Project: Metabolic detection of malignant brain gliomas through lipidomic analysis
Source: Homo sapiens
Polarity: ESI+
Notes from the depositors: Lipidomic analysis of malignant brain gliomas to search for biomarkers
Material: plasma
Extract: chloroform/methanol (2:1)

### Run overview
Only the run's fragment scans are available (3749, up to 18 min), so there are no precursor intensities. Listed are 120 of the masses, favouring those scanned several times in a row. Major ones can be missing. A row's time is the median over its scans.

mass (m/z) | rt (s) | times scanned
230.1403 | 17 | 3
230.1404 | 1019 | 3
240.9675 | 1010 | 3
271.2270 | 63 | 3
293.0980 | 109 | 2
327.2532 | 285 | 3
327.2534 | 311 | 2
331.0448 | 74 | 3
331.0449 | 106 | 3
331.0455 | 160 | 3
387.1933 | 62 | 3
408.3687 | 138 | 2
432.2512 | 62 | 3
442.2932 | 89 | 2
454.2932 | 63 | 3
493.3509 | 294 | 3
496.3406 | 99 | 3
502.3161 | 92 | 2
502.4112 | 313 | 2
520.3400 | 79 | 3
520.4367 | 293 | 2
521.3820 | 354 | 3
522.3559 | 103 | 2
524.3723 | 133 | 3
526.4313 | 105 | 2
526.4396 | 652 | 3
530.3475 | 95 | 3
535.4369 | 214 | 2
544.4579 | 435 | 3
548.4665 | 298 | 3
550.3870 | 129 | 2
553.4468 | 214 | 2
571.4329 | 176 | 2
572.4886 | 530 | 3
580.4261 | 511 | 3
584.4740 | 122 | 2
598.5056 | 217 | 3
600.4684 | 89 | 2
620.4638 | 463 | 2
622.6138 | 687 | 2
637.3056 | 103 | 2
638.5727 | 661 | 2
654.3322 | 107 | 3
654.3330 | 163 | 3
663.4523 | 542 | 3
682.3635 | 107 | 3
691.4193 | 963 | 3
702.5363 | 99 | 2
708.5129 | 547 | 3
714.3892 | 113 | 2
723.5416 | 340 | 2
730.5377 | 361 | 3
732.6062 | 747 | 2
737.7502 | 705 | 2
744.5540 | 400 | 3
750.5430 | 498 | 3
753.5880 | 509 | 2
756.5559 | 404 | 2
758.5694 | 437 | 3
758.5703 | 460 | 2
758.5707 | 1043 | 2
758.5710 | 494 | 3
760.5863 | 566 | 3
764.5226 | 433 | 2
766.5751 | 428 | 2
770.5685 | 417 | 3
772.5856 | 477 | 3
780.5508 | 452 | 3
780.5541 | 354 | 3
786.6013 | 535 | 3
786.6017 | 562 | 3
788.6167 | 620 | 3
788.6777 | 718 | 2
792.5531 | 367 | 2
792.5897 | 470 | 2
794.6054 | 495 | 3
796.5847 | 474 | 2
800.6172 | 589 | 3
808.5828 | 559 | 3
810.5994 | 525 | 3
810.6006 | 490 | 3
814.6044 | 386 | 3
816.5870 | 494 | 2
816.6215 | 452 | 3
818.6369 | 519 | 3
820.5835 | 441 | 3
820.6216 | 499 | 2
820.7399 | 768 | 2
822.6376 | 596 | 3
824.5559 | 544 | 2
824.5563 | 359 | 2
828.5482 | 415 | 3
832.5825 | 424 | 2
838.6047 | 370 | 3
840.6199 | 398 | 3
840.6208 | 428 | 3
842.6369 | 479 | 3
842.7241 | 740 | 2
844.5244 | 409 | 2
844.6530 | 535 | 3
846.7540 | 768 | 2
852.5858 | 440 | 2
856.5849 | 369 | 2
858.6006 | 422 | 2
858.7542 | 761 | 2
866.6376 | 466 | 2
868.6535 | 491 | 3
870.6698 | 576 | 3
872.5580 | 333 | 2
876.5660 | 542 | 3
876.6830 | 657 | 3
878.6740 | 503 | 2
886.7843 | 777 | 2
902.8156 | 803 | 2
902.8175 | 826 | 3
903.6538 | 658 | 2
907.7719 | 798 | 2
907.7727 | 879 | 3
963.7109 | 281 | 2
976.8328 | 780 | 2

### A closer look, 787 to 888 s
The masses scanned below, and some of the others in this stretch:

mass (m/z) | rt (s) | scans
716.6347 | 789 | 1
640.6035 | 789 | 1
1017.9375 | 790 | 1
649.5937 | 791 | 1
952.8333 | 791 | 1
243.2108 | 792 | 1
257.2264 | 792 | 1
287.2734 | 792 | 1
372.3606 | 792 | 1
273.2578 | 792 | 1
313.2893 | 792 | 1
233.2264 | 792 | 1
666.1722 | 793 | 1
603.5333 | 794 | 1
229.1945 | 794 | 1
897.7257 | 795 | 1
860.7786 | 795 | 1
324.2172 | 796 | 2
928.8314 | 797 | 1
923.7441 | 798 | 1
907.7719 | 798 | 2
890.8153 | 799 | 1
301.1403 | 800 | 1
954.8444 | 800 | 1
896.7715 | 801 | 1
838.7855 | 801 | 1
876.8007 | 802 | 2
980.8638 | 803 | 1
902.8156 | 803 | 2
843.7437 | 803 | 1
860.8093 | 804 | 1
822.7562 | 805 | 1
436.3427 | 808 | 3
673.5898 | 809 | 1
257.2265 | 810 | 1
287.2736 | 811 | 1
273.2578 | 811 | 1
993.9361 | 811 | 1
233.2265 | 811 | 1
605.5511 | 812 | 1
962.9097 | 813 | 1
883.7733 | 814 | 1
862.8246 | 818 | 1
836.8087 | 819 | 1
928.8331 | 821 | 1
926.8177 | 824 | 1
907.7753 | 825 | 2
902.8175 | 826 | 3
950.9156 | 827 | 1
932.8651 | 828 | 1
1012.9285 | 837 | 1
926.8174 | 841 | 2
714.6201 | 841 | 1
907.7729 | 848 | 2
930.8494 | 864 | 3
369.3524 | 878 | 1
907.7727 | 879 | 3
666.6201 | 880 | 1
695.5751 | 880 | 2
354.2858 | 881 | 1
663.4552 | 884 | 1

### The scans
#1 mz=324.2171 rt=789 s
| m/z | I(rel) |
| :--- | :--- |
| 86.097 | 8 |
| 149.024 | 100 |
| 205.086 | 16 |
[M+NH4]+ of C18H26O4; a weak lead is 2-O-(3-methylbutyl) 1-O-pentyl benzene-1,2-dicarboxylate, CCCCCOC(=O)c1ccccc1C(=O)OCCC(C)C or something close to it. Confidence 0.50. Likely class: Benzene and substituted derivatives.
Peak formulas, by exact mass:
m/z 149.024 C8H5O3+

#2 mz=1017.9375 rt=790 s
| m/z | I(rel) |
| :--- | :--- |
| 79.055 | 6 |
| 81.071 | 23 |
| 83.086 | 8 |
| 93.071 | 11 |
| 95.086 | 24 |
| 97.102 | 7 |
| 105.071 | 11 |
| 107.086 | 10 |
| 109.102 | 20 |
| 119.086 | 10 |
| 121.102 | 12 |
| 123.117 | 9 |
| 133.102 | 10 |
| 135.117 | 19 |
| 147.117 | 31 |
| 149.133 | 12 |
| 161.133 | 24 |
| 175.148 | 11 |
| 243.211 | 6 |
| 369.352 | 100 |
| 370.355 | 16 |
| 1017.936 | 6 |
Small ions: 161.133 C12H17+, 149.133 C11H17+, 147.117 C11H15+, 135.117 C10H15+, 133.102 C10H13+, 123.117 C9H15+, 121.102 C9H13+, 119.086 C9H11+, 109.102 C8H13+, 107.086 C8H11+, 105.071 C8H9+, 97.102 C7H13+, 95.086 C7H11+, 93.071 C7H9+, 83.086 C6H11+, 81.071 C6H9+, 79.055 C6H7+. Formula: undetermined. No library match.

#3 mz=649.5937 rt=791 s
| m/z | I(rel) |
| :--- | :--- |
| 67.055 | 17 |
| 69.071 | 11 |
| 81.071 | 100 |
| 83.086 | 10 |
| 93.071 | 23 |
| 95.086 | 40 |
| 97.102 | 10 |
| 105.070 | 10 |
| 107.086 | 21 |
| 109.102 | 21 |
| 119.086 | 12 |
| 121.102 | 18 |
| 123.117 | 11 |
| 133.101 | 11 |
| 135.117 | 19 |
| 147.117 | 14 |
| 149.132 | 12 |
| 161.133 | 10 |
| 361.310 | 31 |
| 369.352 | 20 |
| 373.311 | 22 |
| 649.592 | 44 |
Tentatively the lipid CE 18:2 (C45H76O2, [M+H]+). Confidence 0.54.
Peak formulas, by exact mass:
m/z 67.055 C5H7+
m/z 69.071 C5H9+
m/z 81.071 C6H9+
m/z 83.086 C6H11+
m/z 93.071 C7H9+
m/z 95.086 C7H11+
m/z 97.102 C7H13+
m/z 105.070 C8H9+
m/z 107.086 C8H11+
m/z 109.102 C8H13+
m/z 119.086 C9H11+
m/z 121.102 C9H13+
m/z 123.117 C9H15+
m/z 133.101 C10H13+
m/z 135.117 C10H15+
m/z 147.117 C11H15+
m/z 149.132 C11H17+
m/z 161.133 C12H17+
m/z 361.310 C24H41O2+
m/z 369.352 C27H45+
m/z 373.311 C25H41O2+
m/z 649.592 C45H77O2+ precursor

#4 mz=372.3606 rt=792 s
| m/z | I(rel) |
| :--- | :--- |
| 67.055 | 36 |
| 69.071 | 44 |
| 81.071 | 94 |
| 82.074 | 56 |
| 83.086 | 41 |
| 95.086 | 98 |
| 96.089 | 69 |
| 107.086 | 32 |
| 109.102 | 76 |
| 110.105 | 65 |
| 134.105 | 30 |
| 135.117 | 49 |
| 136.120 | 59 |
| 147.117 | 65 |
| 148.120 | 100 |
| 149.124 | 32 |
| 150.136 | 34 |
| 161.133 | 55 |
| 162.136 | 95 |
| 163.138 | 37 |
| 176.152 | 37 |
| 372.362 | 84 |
Small ions: 161.133 C12H17+, 147.117 C11H15+, 135.117 C10H15+, 109.102 C8H13+, 107.086 C8H11+, 95.086 C7H11+, 83.086 C6H11+, 81.071 C6H9+, 69.071 C5H9+, 67.055 C5H7+. Formula: undetermined. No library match.

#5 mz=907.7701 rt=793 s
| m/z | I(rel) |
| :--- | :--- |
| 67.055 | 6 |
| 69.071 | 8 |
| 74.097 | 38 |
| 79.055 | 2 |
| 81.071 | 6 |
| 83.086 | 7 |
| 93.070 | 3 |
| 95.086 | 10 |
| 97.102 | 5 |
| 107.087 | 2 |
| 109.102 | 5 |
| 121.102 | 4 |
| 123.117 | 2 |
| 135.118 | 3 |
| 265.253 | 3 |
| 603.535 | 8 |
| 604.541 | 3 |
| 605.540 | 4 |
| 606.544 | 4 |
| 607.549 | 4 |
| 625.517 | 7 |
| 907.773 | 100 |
The ion is C57H104NaO6+. Confidence 0.98.
Peak formulas, by exact mass:
m/z 67.055 C5H7+
m/z 69.071 C5H9+
m/z 79.055 C6H7+
m/z 81.071 C6H9+
m/z 83.086 C6H11+
m/z 93.070 C7H9+
m/z 95.086 C7H11+
m/z 97.102 C7H13+
m/z 107.087 C8H11+
m/z 109.102 C8H13+
m/z 121.102 C9H13+
m/z 123.117 C9H15+
m/z 135.118 C10H15+
m/z 607.549 C42H71O2+
m/z 625.517 C39H70NaO4+
m/z 907.773 C57H104NaO6+ precursor

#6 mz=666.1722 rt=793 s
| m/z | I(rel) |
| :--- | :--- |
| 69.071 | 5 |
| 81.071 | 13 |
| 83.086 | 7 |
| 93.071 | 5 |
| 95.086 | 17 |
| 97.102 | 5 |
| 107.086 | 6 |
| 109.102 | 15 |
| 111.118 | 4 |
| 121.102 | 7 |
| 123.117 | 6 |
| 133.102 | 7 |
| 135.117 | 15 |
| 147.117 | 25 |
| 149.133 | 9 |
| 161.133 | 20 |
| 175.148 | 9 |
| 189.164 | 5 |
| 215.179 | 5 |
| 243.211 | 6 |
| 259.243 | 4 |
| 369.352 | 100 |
Small ions: 161.133 C12H17+, 149.133 C11H17+, 147.117 C11H15+, 135.117 C10H15+, 133.102 C10H13+, 123.117 C9H15+, 121.102 C9H13+, 109.102 C8H13+, 107.086 C8H11+, 97.102 C7H13+, 95.086 C7H11+, 83.086 C6H11+, 81.071 C6H9+. Formula: undetermined. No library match.

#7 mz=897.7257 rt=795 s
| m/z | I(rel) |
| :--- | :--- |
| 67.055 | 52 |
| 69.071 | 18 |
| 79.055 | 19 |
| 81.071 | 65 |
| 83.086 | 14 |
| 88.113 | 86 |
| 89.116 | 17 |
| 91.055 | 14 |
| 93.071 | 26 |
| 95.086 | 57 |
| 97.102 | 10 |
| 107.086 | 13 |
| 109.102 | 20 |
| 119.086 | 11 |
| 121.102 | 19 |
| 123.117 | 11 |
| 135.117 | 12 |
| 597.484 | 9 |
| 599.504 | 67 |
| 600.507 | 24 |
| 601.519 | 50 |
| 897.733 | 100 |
Ion formula probably C55H102KO6+. Confidence 0.88. Likely class: Glycerolipids. Another ion of the same compound would help confirm this.
Peak formulas, by exact mass:
m/z 67.055 C5H7+
m/z 69.071 C5H9+
m/z 79.055 C6H7+
m/z 81.071 C6H9+
m/z 83.086 C6H11+
m/z 91.055 C7H7+
m/z 93.071 C7H9+
m/z 95.086 C7H11+
m/z 97.102 C7H13+
m/z 107.086 C8H11+
m/z 109.102 C8H13+
m/z 119.086 C9H11+
m/z 121.102 C9H13+
m/z 123.117 C9H15+
m/z 135.117 C10H15+
m/z 599.504 C39H67O4+
m/z 601.519 C39H69O4+
m/z 897.733 C55H102KO6+ precursor

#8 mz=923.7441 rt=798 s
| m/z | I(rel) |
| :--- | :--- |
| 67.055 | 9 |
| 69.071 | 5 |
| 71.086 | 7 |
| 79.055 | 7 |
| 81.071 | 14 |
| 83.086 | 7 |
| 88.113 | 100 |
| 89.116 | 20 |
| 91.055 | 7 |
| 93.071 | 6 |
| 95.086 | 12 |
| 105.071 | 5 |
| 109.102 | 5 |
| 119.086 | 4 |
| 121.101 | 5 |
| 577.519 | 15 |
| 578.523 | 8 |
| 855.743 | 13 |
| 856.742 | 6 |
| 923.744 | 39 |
The ion is C57H104KO6+. Another ion of the same compound would help confirm this. Much of the strong signal is not assigned to this ion.

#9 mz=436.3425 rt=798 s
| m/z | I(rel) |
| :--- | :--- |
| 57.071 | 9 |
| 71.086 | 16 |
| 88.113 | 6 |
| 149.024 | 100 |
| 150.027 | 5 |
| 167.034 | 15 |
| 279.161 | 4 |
Likely formula C26H42O4 ([M+NH4]+, ion C26H46NO4+). Confidence 0.92. Likely class: Benzene and substituted derivatives.
Peak formulas, by exact mass:
m/z 57.071 C4H9+
m/z 71.086 C5H11+
m/z 149.024 C8H5O3+
m/z 167.034 C8H7O4+
m/z 279.161 C16H23O4+
Possible structures for C26H42O4 [M+NH4]+ (probability):
Dinonyl phthalate, CCCCCCCCCOC(=O)c1ccccc1C(=O)OCCCCCCCCC, p=0.11
Octyl decyl phthalate, CCCCCCCCCCOC(=O)c1ccccc1C(=O)OCCCCCCCC, p=0.05
1-O-heptyl 2-O-undecyl benzene-1,2-dicarboxylate, CCCCCCCCCCCOC(=O)c1ccccc1C(=O)OCCCCCCC, p=0.04
bis(2-ethylheptyl) benzene-1,2-dicarboxylate, CCCCCC(CC)COC(=O)c1ccccc1C(=O)OCC(CC)CCCCC, p=0.03
none of these, p=0.77

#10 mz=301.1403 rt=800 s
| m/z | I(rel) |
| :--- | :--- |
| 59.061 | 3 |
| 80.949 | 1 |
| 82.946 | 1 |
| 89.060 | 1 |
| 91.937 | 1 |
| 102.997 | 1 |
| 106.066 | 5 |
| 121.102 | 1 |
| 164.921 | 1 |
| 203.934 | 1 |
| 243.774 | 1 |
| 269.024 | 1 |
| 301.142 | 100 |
Ion formula probably C16H22NaO4+. This scan alone may not settle the call.

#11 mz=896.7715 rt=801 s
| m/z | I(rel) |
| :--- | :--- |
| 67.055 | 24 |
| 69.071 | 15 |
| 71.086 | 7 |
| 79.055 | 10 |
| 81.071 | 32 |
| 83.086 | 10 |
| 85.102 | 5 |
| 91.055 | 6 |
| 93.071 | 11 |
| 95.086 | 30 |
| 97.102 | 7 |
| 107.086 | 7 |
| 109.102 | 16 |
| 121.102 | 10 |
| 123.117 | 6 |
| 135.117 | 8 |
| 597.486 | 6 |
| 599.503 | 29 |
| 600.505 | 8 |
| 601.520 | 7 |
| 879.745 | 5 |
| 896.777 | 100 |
The ion is C57H102NO6+. Confidence 0.99. Likely class: Glycerolipids.
Peak formulas, by exact mass:
m/z 67.055 C5H7+
m/z 69.071 C5H9+
m/z 71.086 C5H11+
m/z 79.055 C6H7+
m/z 81.071 C6H9+
m/z 83.086 C6H11+
m/z 85.102 C6H13+
m/z 91.055 C7H7+
m/z 93.071 C7H9+
m/z 95.086 C7H11+
m/z 97.102 C7H13+
m/z 107.086 C8H11+
m/z 109.102 C8H13+
m/z 121.102 C9H13+
m/z 123.117 C9H15+
m/z 135.117 C10H15+
m/z 599.503 C39H67O4+
m/z 601.520 C39H69O4+
m/z 879.745 C57H99O6+
m/z 896.777 C57H102NO6+ precursor

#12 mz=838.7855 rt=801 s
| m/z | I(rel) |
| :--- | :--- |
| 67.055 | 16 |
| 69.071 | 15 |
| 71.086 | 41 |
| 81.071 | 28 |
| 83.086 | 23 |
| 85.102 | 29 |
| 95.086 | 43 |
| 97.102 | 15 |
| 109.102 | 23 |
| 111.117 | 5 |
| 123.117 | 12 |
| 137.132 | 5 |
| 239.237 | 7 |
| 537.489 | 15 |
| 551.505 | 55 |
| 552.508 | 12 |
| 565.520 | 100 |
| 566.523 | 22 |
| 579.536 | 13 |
[M+NH4]+ of TG 49:0, C52H100O6 (rule-based lipid annotation).
Peak formulas, by exact mass:
m/z 67.055 C5H7+
m/z 69.071 C5H9+
m/z 71.086 C5H11+
m/z 81.071 C6H9+
m/z 83.086 C6H11+
m/z 85.102 C6H13+
m/z 95.086 C7H11+
m/z 97.102 C7H13+
m/z 109.102 C8H13+
m/z 111.117 C8H15+
m/z 123.117 C9H15+
m/z 137.132 C10H17+
m/z 239.237 C16H31O+
m/z 537.489 C34H65O4+
m/z 551.505 C35H67O4+
m/z 565.520 C36H69O4+
m/z 579.536 C37H71O4+

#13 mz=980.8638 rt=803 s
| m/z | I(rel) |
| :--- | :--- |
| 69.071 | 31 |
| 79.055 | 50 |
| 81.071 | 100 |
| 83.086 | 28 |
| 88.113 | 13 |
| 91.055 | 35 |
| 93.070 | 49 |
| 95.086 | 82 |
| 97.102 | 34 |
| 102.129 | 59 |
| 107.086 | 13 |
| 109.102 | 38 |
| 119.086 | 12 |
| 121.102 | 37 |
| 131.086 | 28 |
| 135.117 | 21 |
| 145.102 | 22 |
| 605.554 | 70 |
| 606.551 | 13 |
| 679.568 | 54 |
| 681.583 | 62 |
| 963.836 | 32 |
The ion is C63H114NO6+. Confidence 0.93. Likely class: Glycerolipids.
Peak formulas, by exact mass:
m/z 69.071 C5H9+
m/z 79.055 C6H7+
m/z 81.071 C6H9+
m/z 83.086 C6H11+
m/z 91.055 C7H7+
m/z 93.070 C7H9+
m/z 95.086 C7H11+
m/z 97.102 C7H13+
m/z 107.086 C8H11+
m/z 109.102 C8H13+
m/z 119.086 C9H11+
m/z 121.102 C9H13+
m/z 131.086 C10H11+
m/z 135.117 C10H15+
m/z 145.102 C11H13+
m/z 605.554 C39H73O4+
m/z 606.551 C38H72NO4+
m/z 679.568 C45H75O4+
m/z 681.583 C45H77O4+

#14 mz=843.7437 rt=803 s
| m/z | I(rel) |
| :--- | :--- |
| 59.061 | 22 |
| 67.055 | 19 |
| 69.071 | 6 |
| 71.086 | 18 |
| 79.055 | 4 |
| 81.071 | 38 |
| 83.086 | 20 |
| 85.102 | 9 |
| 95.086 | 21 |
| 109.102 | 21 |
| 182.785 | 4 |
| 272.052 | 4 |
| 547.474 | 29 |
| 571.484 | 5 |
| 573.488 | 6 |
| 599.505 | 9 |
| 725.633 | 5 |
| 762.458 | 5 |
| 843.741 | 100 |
Comes out with scan 12, and together they fit one molecule, C52H100O6, as [M+NH4]+ there and [M+Na]+ here. So this ion is probably C52H100NaO6+.
Peak formulas, by exact mass:
m/z 67.055 C5H7+
m/z 69.071 C5H9+
m/z 71.086 C5H11+
m/z 79.055 C6H7+
m/z 81.071 C6H9+
m/z 83.086 C6H11+
m/z 85.102 C6H13+
m/z 95.086 C7H11+
m/z 109.102 C8H13+
m/z 573.488 C35H66NaO4+
m/z 599.505 C37H68NaO4+
m/z 843.741 C52H100NaO6+ precursor

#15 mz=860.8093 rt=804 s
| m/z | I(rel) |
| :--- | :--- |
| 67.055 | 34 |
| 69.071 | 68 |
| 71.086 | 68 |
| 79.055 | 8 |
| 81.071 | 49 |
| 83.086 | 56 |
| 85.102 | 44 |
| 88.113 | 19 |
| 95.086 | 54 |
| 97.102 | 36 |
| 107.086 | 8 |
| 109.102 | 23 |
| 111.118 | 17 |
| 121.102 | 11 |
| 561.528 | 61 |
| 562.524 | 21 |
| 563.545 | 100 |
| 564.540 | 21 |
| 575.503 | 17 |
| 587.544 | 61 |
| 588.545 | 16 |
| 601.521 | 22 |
The ion is C55H106NO5+. Confidence 0.99. Likely class: Glycerolipids.
Peak formulas, by exact mass:
m/z 67.055 C5H7+
m/z 69.071 C5H9+
m/z 71.086 C5H11+
m/z 79.055 C6H7+
m/z 81.071 C6H9+
m/z 83.086 C6H11+
m/z 85.102 C6H13+
m/z 95.086 C7H11+
m/z 97.102 C7H13+
m/z 107.086 C8H11+
m/z 109.102 C8H13+
m/z 111.118 C8H15+
m/z 121.102 C9H13+
m/z 561.528 C37H69O3+
m/z 562.524 C36H68NO3+
m/z 563.545 C37H71O3+
m/z 564.540 C36H70NO3+
m/z 575.503 C37H67O4+
m/z 587.544 C39H71O3+

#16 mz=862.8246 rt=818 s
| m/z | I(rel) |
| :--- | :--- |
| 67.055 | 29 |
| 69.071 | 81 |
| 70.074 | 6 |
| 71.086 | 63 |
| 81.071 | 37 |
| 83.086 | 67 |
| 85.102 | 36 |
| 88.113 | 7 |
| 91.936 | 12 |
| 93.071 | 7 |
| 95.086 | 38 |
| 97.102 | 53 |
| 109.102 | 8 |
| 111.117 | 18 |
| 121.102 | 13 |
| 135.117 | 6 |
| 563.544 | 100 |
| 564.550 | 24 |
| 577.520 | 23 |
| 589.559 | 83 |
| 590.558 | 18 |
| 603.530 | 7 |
The ion is C55H108NO5+. Confidence 1.00. Likely class: Glycerolipids.
Peak formulas, by exact mass:
m/z 67.055 C5H7+
m/z 69.071 C5H9+
m/z 71.086 C5H11+
m/z 81.071 C6H9+
m/z 83.086 C6H11+
m/z 85.102 C6H13+
m/z 93.071 C7H9+
m/z 95.086 C7H11+
m/z 97.102 C7H13+
m/z 109.102 C8H13+
m/z 111.117 C8H15+
m/z 121.102 C9H13+
m/z 135.117 C10H15+
m/z 563.544 C37H71O3+
m/z 577.520 C37H69O4+
m/z 589.559 C39H73O3+

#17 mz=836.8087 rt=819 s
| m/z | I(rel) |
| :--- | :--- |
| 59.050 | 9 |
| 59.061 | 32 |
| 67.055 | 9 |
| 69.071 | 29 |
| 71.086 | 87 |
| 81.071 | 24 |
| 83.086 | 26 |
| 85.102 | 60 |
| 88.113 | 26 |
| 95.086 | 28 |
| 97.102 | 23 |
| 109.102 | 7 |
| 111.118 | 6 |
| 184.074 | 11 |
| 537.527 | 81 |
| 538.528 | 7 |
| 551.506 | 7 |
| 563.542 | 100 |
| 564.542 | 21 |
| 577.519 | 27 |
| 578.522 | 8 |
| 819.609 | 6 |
The ion is C53H106NO5+. Confidence 1.00. Likely class: Glycerolipids.
Peak formulas, by exact mass:
m/z 59.050 C3H7O+
m/z 67.055 C5H7+
m/z 69.071 C5H9+
m/z 71.086 C5H11+
m/z 81.071 C6H9+
m/z 83.086 C6H11+
m/z 85.102 C6H13+
m/z 95.086 C7H11+
m/z 97.102 C7H13+
m/z 109.102 C8H13+
m/z 111.118 C8H15+
m/z 537.527 C35H69O3+
m/z 551.506 C35H67O4+
m/z 563.542 C37H71O3+

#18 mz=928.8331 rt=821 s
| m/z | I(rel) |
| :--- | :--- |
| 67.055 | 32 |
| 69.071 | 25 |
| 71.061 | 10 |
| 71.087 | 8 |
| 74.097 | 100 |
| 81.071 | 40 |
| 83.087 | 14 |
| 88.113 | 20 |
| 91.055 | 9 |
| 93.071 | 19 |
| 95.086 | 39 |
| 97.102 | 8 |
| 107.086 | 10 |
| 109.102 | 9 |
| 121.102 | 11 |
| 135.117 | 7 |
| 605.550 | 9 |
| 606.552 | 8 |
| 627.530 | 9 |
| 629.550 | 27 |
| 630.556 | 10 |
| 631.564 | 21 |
The ion is C57H111NNaO6+. Another ion of the same compound would help confirm this. Confidence 0.91.
Peak formulas, by exact mass:
m/z 67.055 C5H7+
m/z 69.071 C5H9+
m/z 71.087 C5H11+
m/z 74.097 C4H12N+
m/z 81.071 C6H9+
m/z 83.087 C6H11+
m/z 88.113 C5H14N+
m/z 91.055 C7H7+
m/z 93.071 C7H9+
m/z 95.086 C7H11+
m/z 97.102 C7H13+
m/z 107.086 C8H11+
m/z 109.102 C8H13+
m/z 121.102 C9H13+
m/z 135.117 C10H15+
m/z 606.552 C38H72NO4+
m/z 629.550 C39H74NaO4+
m/z 631.564 C39H76NaO4+

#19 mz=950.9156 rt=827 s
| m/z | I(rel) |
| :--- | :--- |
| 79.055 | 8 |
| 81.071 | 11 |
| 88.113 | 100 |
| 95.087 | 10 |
The ion is C60H120NO6+. Confidence 0.91.
Peak formulas, by exact mass:
m/z 79.055 C6H7+
m/z 81.071 C6H9+
m/z 95.087 C7H11+

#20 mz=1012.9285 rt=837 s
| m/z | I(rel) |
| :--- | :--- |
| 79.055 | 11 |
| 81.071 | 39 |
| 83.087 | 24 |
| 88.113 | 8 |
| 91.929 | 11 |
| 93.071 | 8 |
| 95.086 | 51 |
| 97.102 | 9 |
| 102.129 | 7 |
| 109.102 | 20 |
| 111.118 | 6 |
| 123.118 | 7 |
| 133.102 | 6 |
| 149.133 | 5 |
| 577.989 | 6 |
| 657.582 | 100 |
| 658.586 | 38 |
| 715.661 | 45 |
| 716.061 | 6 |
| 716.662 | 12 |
Level 3: TG 62:4 | C65H118O6 | [M+NH4]+.
Peak formulas, by exact mass:
m/z 79.055 C6H7+
m/z 81.071 C6H9+
m/z 83.087 C6H11+
m/z 88.113 C5H14N+
m/z 93.071 C7H9+
m/z 95.086 C7H11+
m/z 97.102 C7H13+
m/z 102.129 C6H16N+
m/z 109.102 C8H13+
m/z 111.118 C8H15+
m/z 123.118 C9H15+
m/z 133.102 C10H13+
m/z 149.133 C11H17+
m/z 657.582 C43H77O4+
m/z 715.661 C47H87O4+

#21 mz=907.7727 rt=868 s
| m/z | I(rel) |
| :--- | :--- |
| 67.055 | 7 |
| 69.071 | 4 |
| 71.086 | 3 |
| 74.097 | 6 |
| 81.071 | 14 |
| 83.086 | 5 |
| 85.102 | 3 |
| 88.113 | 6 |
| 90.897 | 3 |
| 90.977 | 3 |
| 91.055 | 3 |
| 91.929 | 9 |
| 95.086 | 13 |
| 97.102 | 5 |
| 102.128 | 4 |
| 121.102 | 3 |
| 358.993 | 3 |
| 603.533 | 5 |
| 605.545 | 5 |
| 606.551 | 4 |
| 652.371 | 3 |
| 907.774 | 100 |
Ion formula probably C57H104NaO6+.
Peak formulas, by exact mass:
m/z 67.055 C5H7+
m/z 69.071 C5H9+
m/z 71.086 C5H11+
m/z 81.071 C6H9+
m/z 83.086 C6H11+
m/z 85.102 C6H13+
m/z 91.055 C7H7+
m/z 95.086 C7H11+
m/z 97.102 C7H13+
m/z 121.102 C9H13+
m/z 603.533 C37H72NaO4+
m/z 907.774 C57H104NaO6+ precursor

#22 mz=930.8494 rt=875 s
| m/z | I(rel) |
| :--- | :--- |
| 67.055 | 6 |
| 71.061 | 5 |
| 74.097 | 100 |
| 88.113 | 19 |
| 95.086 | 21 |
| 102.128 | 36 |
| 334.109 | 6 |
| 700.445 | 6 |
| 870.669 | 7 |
The ion is C59H112NO6+. Confidence 0.97. Likely class: Glycerolipids.
Peak formulas, by exact mass:
m/z 67.055 C5H7+
m/z 95.086 C7H11+

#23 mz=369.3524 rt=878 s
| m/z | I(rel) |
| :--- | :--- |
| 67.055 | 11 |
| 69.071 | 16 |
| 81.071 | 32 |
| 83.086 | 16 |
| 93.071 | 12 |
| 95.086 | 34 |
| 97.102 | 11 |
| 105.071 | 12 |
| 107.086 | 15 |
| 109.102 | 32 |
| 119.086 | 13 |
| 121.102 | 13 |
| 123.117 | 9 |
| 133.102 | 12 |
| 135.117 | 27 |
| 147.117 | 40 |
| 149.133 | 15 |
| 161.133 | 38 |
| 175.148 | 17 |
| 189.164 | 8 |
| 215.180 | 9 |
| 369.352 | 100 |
The ion is C27H45+. Possibly formed in the source. Confidence 1.00.
Peak formulas, by exact mass:
m/z 67.055 C5H7+
m/z 69.071 C5H9+
m/z 81.071 C6H9+
m/z 83.086 C6H11+
m/z 93.071 C7H9+
m/z 95.086 C7H11+
m/z 97.102 C7H13+
m/z 105.071 C8H9+
m/z 107.086 C8H11+
m/z 109.102 C8H13+
m/z 119.086 C9H11+
m/z 121.102 C9H13+
m/z 123.117 C9H15+
m/z 133.102 C10H13+
m/z 135.117 C10H15+
m/z 147.117 C11H15+
m/z 149.133 C11H17+
m/z 161.133 C12H17+
m/z 175.148 C13H19+
m/z 189.164 C14H21+
m/z 215.180 C16H23+
m/z 369.352 C27H45+ precursor

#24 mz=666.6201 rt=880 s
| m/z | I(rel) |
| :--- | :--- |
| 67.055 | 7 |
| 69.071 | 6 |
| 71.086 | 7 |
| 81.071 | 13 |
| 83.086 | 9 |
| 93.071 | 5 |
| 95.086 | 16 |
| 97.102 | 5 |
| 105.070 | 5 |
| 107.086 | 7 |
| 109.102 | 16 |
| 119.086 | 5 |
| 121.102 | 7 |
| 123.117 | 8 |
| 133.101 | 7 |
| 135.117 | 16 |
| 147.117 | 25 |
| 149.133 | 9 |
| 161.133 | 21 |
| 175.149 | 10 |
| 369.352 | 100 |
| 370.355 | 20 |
[M+NH4]+ of CE 18:2, C45H76O2 (rule-based lipid annotation).
Peak formulas, by exact mass:
m/z 67.055 C5H7+
m/z 69.071 C5H9+
m/z 71.086 C5H11+
m/z 81.071 C6H9+
m/z 83.086 C6H11+
m/z 93.071 C7H9+
m/z 95.086 C7H11+
m/z 97.102 C7H13+
m/z 105.070 C8H9+
m/z 107.086 C8H11+
m/z 109.102 C8H13+
m/z 119.086 C9H11+
m/z 121.102 C9H13+
m/z 123.117 C9H15+
m/z 133.101 C10H13+
m/z 135.117 C10H15+
m/z 147.117 C11H15+
m/z 149.133 C11H17+
m/z 161.133 C12H17+
m/z 175.149 C13H19+
m/z 369.352 C27H45+

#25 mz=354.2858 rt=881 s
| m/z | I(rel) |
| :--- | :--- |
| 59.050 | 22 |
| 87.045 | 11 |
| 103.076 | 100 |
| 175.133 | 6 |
Likely formula C17H36O6 ([M+NH4]+, ion C17H40NO6+). Confidence 0.95. Likely class: Organooxygen compounds.
Peak formulas, by exact mass:
m/z 59.050 C3H7O+
m/z 87.045 C4H7O2+
m/z 103.076 C5H11O2+
m/z 175.133 C9H19O3+
Possible structures for C17H36O6 [M+NH4]+ (probability):
CCCCOCCOCCOCOCCOCCOCCCC, p=0.42
none of these, p=0.58

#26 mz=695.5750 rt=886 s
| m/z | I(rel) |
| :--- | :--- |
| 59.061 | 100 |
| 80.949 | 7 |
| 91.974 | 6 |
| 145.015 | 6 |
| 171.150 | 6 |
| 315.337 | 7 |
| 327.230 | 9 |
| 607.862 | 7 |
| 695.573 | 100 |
Ion formula probably C47H76NaO2+. This scan alone may not settle the call. Much of the strong signal is not assigned to this ion.

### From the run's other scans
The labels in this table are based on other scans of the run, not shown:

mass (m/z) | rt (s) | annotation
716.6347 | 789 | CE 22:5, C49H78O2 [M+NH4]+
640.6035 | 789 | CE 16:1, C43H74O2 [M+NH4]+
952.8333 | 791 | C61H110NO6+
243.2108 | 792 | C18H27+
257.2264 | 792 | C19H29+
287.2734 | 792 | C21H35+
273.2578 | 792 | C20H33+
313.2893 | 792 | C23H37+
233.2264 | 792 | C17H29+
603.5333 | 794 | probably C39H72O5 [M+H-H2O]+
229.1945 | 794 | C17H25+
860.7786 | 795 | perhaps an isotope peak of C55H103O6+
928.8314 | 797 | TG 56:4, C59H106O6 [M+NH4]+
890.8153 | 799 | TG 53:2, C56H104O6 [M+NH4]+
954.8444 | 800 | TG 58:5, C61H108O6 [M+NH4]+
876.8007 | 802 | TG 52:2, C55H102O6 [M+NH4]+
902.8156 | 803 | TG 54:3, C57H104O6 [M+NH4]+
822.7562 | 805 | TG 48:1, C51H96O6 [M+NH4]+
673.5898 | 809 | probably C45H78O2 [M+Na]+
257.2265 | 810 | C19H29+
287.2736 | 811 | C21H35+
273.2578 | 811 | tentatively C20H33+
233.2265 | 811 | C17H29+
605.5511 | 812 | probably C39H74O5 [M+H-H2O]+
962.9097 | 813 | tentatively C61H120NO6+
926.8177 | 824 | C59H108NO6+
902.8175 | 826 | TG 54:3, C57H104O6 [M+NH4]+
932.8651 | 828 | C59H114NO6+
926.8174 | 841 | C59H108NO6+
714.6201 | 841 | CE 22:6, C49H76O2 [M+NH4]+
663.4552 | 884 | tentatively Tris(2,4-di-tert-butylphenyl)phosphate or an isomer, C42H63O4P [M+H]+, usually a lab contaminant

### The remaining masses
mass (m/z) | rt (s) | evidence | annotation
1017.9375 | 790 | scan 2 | not assigned
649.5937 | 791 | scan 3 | tentatively CE 18:2, C45H76O2 [M+H]+
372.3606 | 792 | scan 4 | not assigned
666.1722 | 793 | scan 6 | not assigned
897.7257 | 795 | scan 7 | tentatively C55H102KO6+
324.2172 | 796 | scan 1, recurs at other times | tentatively 2-O-(3-methylbutyl) 1-O-pentyl benzene-1,2-dicarboxylate or an isomer, C18H26O4 [M+NH4]+, usually a lab contaminant (perhaps background, or a peak's tail)
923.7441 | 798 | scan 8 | probably C57H104KO6+ (the spectrum may be mixed)
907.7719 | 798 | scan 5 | C57H104NaO6+
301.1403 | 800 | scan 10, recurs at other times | tentatively C16H22NaO4+ (perhaps background, or a peak's tail)
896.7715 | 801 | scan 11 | C57H102NO6+
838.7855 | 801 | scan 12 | TG 49:0, C52H100O6 [M+NH4]+
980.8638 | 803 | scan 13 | C63H114NO6+
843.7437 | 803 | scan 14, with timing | probably [M+Na]+ of the molecule that gives 838.7855 (TG 49:0)
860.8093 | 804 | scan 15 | C55H106NO5+
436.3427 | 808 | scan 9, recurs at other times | probably C26H42O4 [M+NH4]+ (perhaps background, or a peak's tail)
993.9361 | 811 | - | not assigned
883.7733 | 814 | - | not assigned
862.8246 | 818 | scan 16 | C55H108NO5+
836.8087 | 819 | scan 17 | C53H106NO5+
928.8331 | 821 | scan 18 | probably C57H111NNaO6+
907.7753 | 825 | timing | probably [M+Na]+ of the molecule that gives 902.8175 (TG 54:3)
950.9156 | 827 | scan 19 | C60H120NO6+
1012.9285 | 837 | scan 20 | TG 62:4, C65H118O6 [M+NH4]+
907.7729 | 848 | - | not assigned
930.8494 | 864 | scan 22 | C59H112NO6+
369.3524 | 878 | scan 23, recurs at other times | C27H45+ (perhaps background, or a peak's tail)
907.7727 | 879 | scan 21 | tentatively C57H104NaO6+
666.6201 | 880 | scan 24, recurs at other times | CE 18:2, C45H76O2 [M+NH4]+ (perhaps background, or a peak's tail)
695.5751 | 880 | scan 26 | tentatively C47H76NaO2+ (the spectrum may be mixed)
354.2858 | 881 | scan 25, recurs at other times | probably C17H36O6 [M+NH4]+ (perhaps background, or a peak's tail)

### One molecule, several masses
- At 801 s, 2 masses probably come from one molecule, TG 49:0 (C52H100O6): 838.7855 [M+NH4]+ and 843.7437 [M+Na]+.
- At 826 s, 2 masses probably come from one molecule, TG 54:3 (C57H104O6): 902.8175 [M+NH4]+ and 907.7753 [M+Na]+.